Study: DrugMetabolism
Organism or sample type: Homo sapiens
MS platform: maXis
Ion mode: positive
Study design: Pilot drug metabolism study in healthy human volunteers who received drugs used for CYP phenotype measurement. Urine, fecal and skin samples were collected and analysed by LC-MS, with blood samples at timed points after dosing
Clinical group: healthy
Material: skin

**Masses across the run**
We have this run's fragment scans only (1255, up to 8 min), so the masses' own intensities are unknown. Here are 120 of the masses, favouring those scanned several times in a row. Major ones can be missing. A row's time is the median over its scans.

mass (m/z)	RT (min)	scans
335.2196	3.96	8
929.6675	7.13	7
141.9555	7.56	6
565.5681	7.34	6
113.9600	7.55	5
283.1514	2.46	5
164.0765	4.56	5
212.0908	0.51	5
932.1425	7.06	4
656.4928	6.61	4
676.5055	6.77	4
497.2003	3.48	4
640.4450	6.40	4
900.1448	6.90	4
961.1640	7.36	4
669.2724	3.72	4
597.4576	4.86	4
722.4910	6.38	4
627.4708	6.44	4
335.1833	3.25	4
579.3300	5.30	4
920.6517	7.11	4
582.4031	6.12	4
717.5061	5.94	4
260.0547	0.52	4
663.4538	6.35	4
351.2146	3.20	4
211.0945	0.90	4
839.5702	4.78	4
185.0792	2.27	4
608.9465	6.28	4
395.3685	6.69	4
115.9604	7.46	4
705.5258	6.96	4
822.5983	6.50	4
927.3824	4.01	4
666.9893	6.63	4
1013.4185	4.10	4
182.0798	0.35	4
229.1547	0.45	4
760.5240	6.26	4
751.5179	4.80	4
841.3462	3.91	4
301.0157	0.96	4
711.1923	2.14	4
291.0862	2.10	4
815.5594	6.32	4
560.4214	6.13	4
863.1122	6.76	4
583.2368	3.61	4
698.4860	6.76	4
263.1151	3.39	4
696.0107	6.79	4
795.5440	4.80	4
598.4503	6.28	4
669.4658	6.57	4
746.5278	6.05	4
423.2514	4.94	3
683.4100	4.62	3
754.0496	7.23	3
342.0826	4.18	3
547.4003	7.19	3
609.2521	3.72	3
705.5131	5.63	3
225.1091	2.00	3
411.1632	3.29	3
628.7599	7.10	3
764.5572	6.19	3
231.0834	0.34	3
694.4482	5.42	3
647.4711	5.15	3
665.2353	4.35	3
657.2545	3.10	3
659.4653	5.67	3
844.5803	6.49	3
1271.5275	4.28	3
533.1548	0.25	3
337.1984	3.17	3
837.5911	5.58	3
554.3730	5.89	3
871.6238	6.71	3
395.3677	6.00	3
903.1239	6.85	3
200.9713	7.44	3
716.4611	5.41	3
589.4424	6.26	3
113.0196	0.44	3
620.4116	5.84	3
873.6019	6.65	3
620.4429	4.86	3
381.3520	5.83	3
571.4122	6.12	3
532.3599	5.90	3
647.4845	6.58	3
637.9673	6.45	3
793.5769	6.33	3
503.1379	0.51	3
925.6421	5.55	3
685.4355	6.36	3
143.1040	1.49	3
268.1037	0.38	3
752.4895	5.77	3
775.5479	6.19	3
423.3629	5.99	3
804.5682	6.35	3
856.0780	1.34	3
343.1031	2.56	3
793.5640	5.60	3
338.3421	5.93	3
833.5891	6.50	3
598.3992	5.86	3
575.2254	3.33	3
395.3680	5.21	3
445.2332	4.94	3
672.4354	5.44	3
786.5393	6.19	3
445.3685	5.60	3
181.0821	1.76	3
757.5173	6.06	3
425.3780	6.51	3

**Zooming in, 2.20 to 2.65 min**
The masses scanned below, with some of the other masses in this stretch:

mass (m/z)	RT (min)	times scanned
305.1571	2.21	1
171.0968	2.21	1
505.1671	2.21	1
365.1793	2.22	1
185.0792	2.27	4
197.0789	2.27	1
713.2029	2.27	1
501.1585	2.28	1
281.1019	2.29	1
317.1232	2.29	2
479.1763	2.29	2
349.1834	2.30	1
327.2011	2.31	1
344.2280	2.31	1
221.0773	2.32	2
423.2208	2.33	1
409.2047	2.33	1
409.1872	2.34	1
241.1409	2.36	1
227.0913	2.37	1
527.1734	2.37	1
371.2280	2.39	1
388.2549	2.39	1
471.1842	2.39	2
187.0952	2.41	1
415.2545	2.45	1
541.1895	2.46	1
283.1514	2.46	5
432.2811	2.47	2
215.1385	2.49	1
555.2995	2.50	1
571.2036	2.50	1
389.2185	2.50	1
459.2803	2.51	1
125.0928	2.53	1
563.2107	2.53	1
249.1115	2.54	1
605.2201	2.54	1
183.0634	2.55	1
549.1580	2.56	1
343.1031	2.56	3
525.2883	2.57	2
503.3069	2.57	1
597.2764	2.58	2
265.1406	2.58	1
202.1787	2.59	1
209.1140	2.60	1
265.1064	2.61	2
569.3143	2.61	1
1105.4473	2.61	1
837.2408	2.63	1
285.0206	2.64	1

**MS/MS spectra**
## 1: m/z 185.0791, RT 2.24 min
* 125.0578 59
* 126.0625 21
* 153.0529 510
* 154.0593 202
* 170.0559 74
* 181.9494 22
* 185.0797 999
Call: Likely 3,4,5-Trimethoxyphenol, COc1cc(O)cc(OC)c1OC or a close isomer (C9H12O4, [M+H]+). Confidence 0.74. Class: Phenols. This scan alone may not settle the call.
Assigned peaks: 185.0797 precursor; 153.0529 C8H9O3+ loss of CH4O; 125.0578 C7H9O2+ loss of C2H4O2
Chance of each structure for C9H12O4 [M+H]+: 3,4,5-Trimethoxyphenol, COc1cc(O)cc(OC)c1OC 0.31; 2,4,5-trimethoxyphenol, COc1cc(OC)c(OC)cc1O 0.14; 2,3,5-trimethoxyphenol, COc1cc(O)c(OC)c(OC)c1 0.04; 2,4,6-Trimethoxyphenol, COc1cc(OC)c(O)c(OC)c1 0.04; none of these 0.47

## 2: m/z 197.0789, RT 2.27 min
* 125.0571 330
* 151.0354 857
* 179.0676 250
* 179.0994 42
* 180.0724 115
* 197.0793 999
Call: Ion formula C10H13O4+; adduct and structure open. This scan alone may not settle the call.

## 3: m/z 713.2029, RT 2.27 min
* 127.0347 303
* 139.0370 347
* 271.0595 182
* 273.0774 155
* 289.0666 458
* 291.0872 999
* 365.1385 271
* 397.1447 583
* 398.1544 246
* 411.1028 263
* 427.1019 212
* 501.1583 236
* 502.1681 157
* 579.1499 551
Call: Likely formula C35H36O16 ([M+H]+, ion C35H37O16+). This scan alone may not settle the call. Confidence 0.80.
Assigned peaks: 579.1499 C30H27O12+; 501.1583 C22H29O13+; 411.1028 C22H19O8+; 365.1385 C22H21O5+; 291.0872 C15H15O6+; 273.0774 C15H13O5+; 271.0595 C15H11O5+; 139.0370 C7H7O3+

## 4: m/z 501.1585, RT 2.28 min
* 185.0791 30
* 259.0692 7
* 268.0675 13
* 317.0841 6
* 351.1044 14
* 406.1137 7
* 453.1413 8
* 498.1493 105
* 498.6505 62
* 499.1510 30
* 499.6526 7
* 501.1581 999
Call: Tentative composition C20H30NaO13+.

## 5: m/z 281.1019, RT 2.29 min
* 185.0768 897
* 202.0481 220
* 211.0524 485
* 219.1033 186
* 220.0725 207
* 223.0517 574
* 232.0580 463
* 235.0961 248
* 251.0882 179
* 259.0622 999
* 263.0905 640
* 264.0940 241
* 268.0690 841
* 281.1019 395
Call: Ion formula C14H17O6+; adduct and structure open. Possibly formed in the source. Much of the strong signal is not assigned to this ion.

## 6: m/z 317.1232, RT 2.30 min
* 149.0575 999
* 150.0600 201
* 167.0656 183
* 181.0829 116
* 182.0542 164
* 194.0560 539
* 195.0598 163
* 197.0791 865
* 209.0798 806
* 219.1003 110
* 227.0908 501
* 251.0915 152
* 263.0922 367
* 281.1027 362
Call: Ion formula C14H21O8+; adduct and structure open. Possibly formed in the source. Confidence 0.98.
Assigned peaks: 281.1027 C14H17O6+ loss of 2 H2O; 263.0922 C14H15O5+ loss of 3 H2O; 251.0915 C13H15O5+; 227.0908 C11H15O5+ loss of C3H6O3; 219.1003 C13H15O3+; 209.0798 C11H13O4+; 197.0791 C10H13O4+; 149.0575 C9H9O2+

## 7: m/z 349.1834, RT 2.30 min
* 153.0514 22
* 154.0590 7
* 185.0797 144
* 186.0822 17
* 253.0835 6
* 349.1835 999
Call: Tentatively heptaethylene glycol, OCCOCCOCCOCCOCCOCCOCCO (C14H30O8, [M+Na]+). Another ion of the same compound would help confirm this. Confidence 0.57.
Assigned peaks: 349.1835 precursor; 185.0797 C9H13O4+

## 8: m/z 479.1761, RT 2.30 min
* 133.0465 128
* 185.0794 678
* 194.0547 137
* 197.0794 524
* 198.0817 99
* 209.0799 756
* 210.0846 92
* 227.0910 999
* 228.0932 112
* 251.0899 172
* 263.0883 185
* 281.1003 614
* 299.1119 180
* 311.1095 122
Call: Tentative: Kelampayoside A (C20H30O13, [M+H]+), COc1cc(OC2OC(COC3OCC(O)(CO)C3O)C(O)C(O)C2O)cc(OC)c1OC, or a close isomer. Could also be 2-[(3,4,5-trihydroxyoxan-2-yl)oxymethyl]-6-(3,4,5-trimethoxyphenoxy)oxane-3,4,5-triol (COc1cc(OC2OC(COC3OCC(O)C(O)C3O)C(O)C(O)C2O)cc(OC)c1OC).
Assigned peaks: 311.1095 C15H19O7+; 299.1119 C14H19O7+; 281.1003 C14H17O6+; 263.0883 C14H15O5+; 251.0899 C13H15O5+; 227.0910 C11H15O5+; 209.0799 C11H13O4+; 197.0794 C10H13O4+; 185.0794 C9H13O4+

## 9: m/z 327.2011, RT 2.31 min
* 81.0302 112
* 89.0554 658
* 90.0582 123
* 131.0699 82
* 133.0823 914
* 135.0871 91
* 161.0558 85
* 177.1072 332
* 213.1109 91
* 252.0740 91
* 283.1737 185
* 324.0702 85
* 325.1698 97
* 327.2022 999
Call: Comes out with scan 7, and the two masses fit one molecule, C14H30O8, as [M+Na]+ there and [M+H]+ here. So this ion is probably C14H31O8+.

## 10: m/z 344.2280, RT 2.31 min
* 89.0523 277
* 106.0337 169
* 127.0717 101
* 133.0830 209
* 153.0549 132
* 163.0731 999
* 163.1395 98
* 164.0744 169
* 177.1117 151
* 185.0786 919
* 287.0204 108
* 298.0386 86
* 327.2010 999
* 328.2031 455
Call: Comes out with scan 7, and together they fit one molecule, C14H30O8, as [M+Na]+ there and [M+NH4]+ here. [M+NH4]+ of C14H30O8, probably heptaethylene glycol, OCCOCCOCCOCCOCCOCCOCCO. This scan alone may not settle the call. Confidence 0.86.
Assigned peaks: 327.2010 C14H31O8+ loss of NH3; 185.0786 C9H13O4+; 177.1117 C8H17O4+ (*CCOCCOCCOCCO); 163.0731 C10H11O2+; 153.0549 C8H9O3+
Chance of each structure for C14H30O8 [M+NH4]+: heptaethylene glycol, OCCOCCOCCOCCOCCOCCOCCO 0.86; none of these 0.14

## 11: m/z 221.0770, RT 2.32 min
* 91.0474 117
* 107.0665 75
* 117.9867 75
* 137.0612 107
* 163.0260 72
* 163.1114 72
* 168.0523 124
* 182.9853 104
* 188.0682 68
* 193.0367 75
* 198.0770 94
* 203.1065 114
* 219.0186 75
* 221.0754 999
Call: Ion formula C10H14NaO4+; adduct and structure open. Another ion of the same compound would help confirm this.

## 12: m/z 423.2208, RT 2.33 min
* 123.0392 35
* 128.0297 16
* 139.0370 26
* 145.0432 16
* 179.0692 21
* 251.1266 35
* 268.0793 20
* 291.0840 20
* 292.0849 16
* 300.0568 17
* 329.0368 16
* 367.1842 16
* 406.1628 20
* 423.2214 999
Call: Tentative composition C17H36NaO10+. Another ion of the same compound would help confirm this.

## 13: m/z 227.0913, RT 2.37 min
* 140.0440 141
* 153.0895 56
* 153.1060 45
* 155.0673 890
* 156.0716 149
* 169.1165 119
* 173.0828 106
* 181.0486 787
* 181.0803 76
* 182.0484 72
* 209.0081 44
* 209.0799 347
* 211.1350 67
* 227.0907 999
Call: Ion formula C11H15O5+; adduct and structure open. Possibly formed in the source.

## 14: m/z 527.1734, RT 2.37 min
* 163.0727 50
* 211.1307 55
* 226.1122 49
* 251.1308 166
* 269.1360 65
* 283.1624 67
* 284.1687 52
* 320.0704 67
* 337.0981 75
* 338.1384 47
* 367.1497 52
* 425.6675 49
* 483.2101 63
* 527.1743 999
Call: Tentative composition C24H31O13+. This scan alone may not settle the call.

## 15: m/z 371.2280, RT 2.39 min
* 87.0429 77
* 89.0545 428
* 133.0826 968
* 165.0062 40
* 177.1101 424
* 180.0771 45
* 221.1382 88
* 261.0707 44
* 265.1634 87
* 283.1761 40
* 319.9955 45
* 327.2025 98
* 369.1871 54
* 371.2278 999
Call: Ion formula C16H35O9+; adduct and structure open. This scan alone may not settle the call.

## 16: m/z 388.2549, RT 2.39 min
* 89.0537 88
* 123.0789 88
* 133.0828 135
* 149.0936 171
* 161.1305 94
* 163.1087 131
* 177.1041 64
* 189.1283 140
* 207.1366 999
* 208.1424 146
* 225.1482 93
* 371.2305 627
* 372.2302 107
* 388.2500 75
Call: Ion formula C16H38NO9+; adduct and structure open. This scan alone may not settle the call.

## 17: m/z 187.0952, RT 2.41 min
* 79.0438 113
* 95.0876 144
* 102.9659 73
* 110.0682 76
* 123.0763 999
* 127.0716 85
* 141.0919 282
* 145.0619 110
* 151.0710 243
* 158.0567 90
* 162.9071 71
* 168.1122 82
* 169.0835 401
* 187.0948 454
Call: Ion formula C9H15O4+; adduct and structure open. This scan alone may not settle the call.

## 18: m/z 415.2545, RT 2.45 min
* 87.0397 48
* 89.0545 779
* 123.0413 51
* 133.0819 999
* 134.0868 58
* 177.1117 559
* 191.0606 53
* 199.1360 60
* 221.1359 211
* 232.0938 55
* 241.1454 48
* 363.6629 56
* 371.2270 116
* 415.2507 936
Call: Ion formula C18H39O10+; adduct and structure open. This scan alone may not settle the call.

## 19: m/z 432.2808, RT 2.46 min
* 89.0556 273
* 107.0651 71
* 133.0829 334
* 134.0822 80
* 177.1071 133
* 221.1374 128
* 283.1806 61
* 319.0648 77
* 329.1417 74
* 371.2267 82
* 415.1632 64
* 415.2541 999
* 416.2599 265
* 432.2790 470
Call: Tentatively Nonaethylene glycol, OCCOCCOCCOCCOCCOCCOCCOCCOCCO (C18H38O10, [M+NH4]+). Another ion of the same compound would help confirm this. Confidence 0.56.
Assigned peaks: 432.2790 precursor; 415.2541 C18H39O10+ loss of NH3; 371.2267 C16H35O9+ loss of C2H7NO; 221.1374 C10H21O5+

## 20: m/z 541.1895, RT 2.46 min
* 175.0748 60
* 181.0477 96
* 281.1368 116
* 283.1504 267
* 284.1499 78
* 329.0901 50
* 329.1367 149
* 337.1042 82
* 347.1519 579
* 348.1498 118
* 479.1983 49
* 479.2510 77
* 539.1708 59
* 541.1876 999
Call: Likely formula C23H34O13 ([M+Na]+, ion C23H34NaO13+). Confidence 0.89. Class: Saccharolipids. Another ion of the same compound would help confirm this.
Assigned peaks: 541.1876 precursor; 347.1519 C12H27O11+; 337.1042 C20H17O5+; 329.1367 C17H22NaO5+; 175.0748 C11H11O2+

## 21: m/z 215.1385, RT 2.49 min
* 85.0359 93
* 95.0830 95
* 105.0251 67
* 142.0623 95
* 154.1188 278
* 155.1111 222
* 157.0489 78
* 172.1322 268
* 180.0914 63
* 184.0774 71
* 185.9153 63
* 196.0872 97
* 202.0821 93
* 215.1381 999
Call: Ion formula C10H19N2O3+; adduct and structure open. This scan alone may not settle the call.

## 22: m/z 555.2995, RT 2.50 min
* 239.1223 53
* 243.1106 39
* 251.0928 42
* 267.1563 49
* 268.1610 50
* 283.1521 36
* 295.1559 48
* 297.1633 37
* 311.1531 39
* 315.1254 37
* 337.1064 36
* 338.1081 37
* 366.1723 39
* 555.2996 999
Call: Ion formula C23H48NaO13+; adduct and structure open. Another ion of the same compound would help confirm this.

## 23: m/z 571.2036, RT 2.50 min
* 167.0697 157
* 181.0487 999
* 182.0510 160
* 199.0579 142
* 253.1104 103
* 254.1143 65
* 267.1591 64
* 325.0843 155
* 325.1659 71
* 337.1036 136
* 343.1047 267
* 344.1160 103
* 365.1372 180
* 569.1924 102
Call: Likely formula C26H34O14 ([M+H]+, ion C26H35O14+). This scan alone may not settle the call. Confidence 0.92.
Assigned peaks: 325.1659 C17H25O6+; 267.1591 C15H23O4+; 199.0579 C9H11O5+; 181.0487 C9H9O4+; 167.0697 C9H11O3+

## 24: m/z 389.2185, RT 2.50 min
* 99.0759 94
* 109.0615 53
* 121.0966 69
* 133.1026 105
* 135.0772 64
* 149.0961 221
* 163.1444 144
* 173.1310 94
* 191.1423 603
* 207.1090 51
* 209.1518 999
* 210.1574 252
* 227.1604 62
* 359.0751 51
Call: Likely formula C19H32O8 ([M+H]+, ion C19H33O8+). This scan alone may not settle the call. Confidence 0.91.
Assigned peaks: 209.1518 C13H21O2+; 191.1423 C13H19O+; 173.1310 C13H17+; 149.0961 C10H13O+

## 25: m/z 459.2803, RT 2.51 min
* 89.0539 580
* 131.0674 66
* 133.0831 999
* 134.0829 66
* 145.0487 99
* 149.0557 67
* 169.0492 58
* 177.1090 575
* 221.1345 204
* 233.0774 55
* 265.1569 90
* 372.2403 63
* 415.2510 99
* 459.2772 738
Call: Ion formula C20H43O11+; adduct and structure open. This scan alone may not settle the call. Much of the strong signal is not assigned to this ion.

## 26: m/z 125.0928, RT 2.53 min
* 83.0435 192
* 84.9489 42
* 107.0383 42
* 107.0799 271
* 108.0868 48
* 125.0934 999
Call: Tentative composition C6H14NaO+. This scan alone may not settle the call.

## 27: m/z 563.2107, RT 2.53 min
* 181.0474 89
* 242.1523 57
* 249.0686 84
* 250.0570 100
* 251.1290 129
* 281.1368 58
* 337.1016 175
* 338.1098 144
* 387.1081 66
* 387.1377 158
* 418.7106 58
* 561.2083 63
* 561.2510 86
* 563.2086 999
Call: Tentative composition C28H35O12+. This scan alone may not settle the call.

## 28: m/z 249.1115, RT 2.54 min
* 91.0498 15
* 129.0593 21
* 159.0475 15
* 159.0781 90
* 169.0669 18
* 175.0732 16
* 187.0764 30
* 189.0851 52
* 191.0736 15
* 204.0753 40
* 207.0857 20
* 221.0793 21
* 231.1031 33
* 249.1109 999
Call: Tentative composition C14H17O4+.

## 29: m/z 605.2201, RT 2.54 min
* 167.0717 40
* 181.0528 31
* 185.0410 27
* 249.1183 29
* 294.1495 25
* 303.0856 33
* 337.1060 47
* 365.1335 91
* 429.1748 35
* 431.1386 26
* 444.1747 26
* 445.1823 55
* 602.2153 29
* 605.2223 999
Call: [M+Na]+ of C28H38O13; a weak lead is Lyoniresinol 9'-glucoside, COc1cc(C2c3c(cc(OC)c(O)c3OC)CC(CO)C2COC2OC(CO)C(O)C(O)C2O)cc(OC)c1O or something close to it. This scan alone may not settle the call. Confidence 0.53.
Assigned peaks: 605.2223 precursor; 365.1335 C20H22NaO5+; 185.0410 C6H10NaO5+

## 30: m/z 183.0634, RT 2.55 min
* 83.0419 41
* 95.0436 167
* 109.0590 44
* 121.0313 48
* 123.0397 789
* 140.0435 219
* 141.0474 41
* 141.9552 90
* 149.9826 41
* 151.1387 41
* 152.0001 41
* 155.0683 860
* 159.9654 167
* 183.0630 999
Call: [M+H]+ of C9H10O4, probably Syringaldehyde, COc1cc(C=O)cc(OC)c1O.

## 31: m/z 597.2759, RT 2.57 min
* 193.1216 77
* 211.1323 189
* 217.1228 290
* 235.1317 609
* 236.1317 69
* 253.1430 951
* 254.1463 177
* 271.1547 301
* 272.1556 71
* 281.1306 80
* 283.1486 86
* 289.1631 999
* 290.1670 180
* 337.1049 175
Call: Likely formula C26H44O15 ([M+H]+, ion C26H45O15+). Confidence 0.94. Class: Fatty Acyls.
Assigned peaks: 289.1631 C14H25O6+; 283.1486 C22H19+; 281.1306 C22H17+; 271.1547 C14H23O5+; 253.1430 C14H21O4+; 235.1317 C14H19O3+; 217.1228 C14H17O2+; 211.1323 C12H19O3+; 193.1216 C12H17O2+

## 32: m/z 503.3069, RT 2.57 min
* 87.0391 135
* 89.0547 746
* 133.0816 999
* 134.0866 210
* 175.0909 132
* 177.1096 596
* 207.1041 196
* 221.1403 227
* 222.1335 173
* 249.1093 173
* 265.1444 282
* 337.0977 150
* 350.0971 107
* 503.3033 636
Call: Ion formula C22H47O12+; adduct and structure open. Much of the strong signal is not assigned to this ion.

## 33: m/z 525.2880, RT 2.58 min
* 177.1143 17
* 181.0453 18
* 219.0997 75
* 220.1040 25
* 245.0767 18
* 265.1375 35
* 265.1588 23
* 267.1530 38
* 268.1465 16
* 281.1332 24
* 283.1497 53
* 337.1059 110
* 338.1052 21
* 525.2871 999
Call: [M+Na]+ of C22H46O12, probably undecaethylene glycol, OCCOCCOCCOCCOCCOCCOCCOCCOCCOCCOCCO. Another ion of the same compound would help confirm this. Confidence 0.76.
Assigned peaks: 525.2871 precursor; 337.1059 C11H22NaO10+; 265.1588 C19H21O+

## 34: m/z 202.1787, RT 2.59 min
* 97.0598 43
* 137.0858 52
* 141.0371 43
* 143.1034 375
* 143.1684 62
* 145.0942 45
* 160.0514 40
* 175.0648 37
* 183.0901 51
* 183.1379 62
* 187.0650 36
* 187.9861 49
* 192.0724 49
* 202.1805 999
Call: Ion formula C11H24NO2+; adduct and structure open. This scan alone may not settle the call.

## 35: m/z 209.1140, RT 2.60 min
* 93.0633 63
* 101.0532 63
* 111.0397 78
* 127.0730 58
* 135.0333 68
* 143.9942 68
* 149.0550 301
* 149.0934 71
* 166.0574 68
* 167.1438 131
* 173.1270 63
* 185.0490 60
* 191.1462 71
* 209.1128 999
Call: Tentative composition C10H18NaO3+. The call may need more than this one scan.

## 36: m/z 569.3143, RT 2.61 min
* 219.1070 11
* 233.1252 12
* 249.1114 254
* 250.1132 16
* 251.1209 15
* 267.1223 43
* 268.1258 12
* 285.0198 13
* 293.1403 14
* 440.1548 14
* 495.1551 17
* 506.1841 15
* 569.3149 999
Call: [M+Na]+ of C24H50O13, probably dodecaethylene glycol, OCCOCCOCCOCCOCCOCCOCCOCCOCCOCCOCCOCCO. Another ion of the same compound would help confirm this. Confidence 0.77.
Assigned peaks: 267.1223 C14H19O5+; 249.1114 C14H17O4+

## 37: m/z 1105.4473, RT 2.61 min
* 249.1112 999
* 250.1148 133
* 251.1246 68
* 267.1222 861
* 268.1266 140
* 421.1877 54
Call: Ion formula C54H73O24+; adduct and structure open. Confidence 0.98.
Assigned peaks: 267.1222 C14H19O5+; 251.1246 C14H19O4+; 249.1112 C14H17O4+

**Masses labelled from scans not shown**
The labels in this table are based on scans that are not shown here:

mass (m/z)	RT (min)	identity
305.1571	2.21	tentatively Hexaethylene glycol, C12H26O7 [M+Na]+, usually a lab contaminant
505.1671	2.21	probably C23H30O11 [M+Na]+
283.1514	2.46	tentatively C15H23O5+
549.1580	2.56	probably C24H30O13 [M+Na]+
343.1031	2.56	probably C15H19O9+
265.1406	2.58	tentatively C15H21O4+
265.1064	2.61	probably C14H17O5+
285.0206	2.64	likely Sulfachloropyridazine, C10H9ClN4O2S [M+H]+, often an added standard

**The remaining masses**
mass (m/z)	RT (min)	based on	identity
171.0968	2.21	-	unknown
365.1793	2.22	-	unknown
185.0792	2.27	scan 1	likely 3,4,5-Trimethoxyphenol or an isomer, C9H12O4 [M+H]+
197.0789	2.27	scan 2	probably C10H13O4+
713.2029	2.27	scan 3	probably C35H36O16 [M+H]+
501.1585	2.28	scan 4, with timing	probably [M+Na]+ of the molecule that gives 479.1763 (tentatively Kelampayoside A or an isomer)
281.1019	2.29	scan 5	probably C14H17O6+ (the spectrum may be mixed)
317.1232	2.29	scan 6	C14H21O8+
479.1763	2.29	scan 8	tentatively Kelampayoside A or an isomer, C20H30O13 [M+H]+
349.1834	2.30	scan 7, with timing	probably [M+Na]+ of the molecule that gives 344.2280 (likely heptaethylene glycol), usually a lab contaminant
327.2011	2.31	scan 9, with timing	probably [M+H]+ of the molecule that gives 344.2280 (likely heptaethylene glycol), usually a lab contaminant
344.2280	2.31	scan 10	likely heptaethylene glycol, C14H30O8 [M+NH4]+, usually a lab contaminant
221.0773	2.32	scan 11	probably C10H14NaO4+
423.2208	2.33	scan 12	tentatively C17H36NaO10+
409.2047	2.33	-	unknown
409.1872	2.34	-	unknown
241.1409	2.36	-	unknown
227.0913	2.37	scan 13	probably C11H15O5+
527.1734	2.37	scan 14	tentatively C24H31O13+
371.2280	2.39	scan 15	probably C16H35O9+, in a PEG-type series, so probably a contaminant
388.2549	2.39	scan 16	probably C16H38NO9+
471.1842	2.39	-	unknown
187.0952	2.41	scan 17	probably C9H15O4+
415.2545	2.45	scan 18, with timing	probably [M+H]+ of the molecule that gives 432.2811 (tentatively Nonaethylene glycol), usually a lab contaminant
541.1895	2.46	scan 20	probably C23H34O13 [M+Na]+
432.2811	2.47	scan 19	tentatively Nonaethylene glycol, C18H38O10 [M+NH4]+, usually a lab contaminant
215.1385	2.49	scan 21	probably C10H19N2O3+
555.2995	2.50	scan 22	probably C23H48NaO13+
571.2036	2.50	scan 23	probably C26H34O14 [M+H]+
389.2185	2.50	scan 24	probably C19H32O8 [M+H]+
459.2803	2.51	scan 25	probably C20H43O11+ (the spectrum may be mixed), in a PEG-type series, so probably a contaminant
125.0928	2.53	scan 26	tentatively C6H14NaO+
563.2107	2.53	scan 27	tentatively C28H35O12+
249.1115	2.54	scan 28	tentatively C14H17O4+
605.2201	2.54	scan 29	tentatively Lyoniresinol 9'-glucoside or an isomer, C28H38O13 [M+Na]+
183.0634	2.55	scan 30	likely Syringaldehyde, C9H10O4 [M+H]+
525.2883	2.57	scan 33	likely undecaethylene glycol, C22H46O12 [M+Na]+, usually a lab contaminant
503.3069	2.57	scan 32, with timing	probably [M+H]+ of the molecule that gives 525.2883 (likely undecaethylene glycol), usually a lab contaminant
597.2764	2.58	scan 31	probably C26H44O15 [M+H]+
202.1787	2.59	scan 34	probably C11H24NO2+
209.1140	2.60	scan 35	tentatively C10H18NaO3+
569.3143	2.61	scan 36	likely dodecaethylene glycol, C24H50O13 [M+Na]+, usually a lab contaminant
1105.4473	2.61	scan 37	C54H73O24+
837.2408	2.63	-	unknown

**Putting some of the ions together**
- At 2.29 min, 2 masses probably come from one molecule, tentatively Kelampayoside A or an isomer (C20H30O13): 479.1763 [M+H]+ and 501.1585 [M+Na]+.
- At 2.31 min, 3 masses probably come from one molecule, likely heptaethylene glycol (C14H30O8), usually a lab contaminant: 344.2280 [M+NH4]+, 327.2011 [M+H]+ and 349.1834 [M+Na]+.
- At 2.47 min, 2 masses probably come from one molecule, tentatively Nonaethylene glycol (C18H38O10), usually a lab contaminant: 432.2811 [M+NH4]+ and 415.2545 [M+H]+.
- At 2.57 min, 2 masses probably come from one molecule, likely undecaethylene glycol (C22H46O12), usually a lab contaminant: 525.2883 [M+Na]+ and 503.3069 [M+H]+.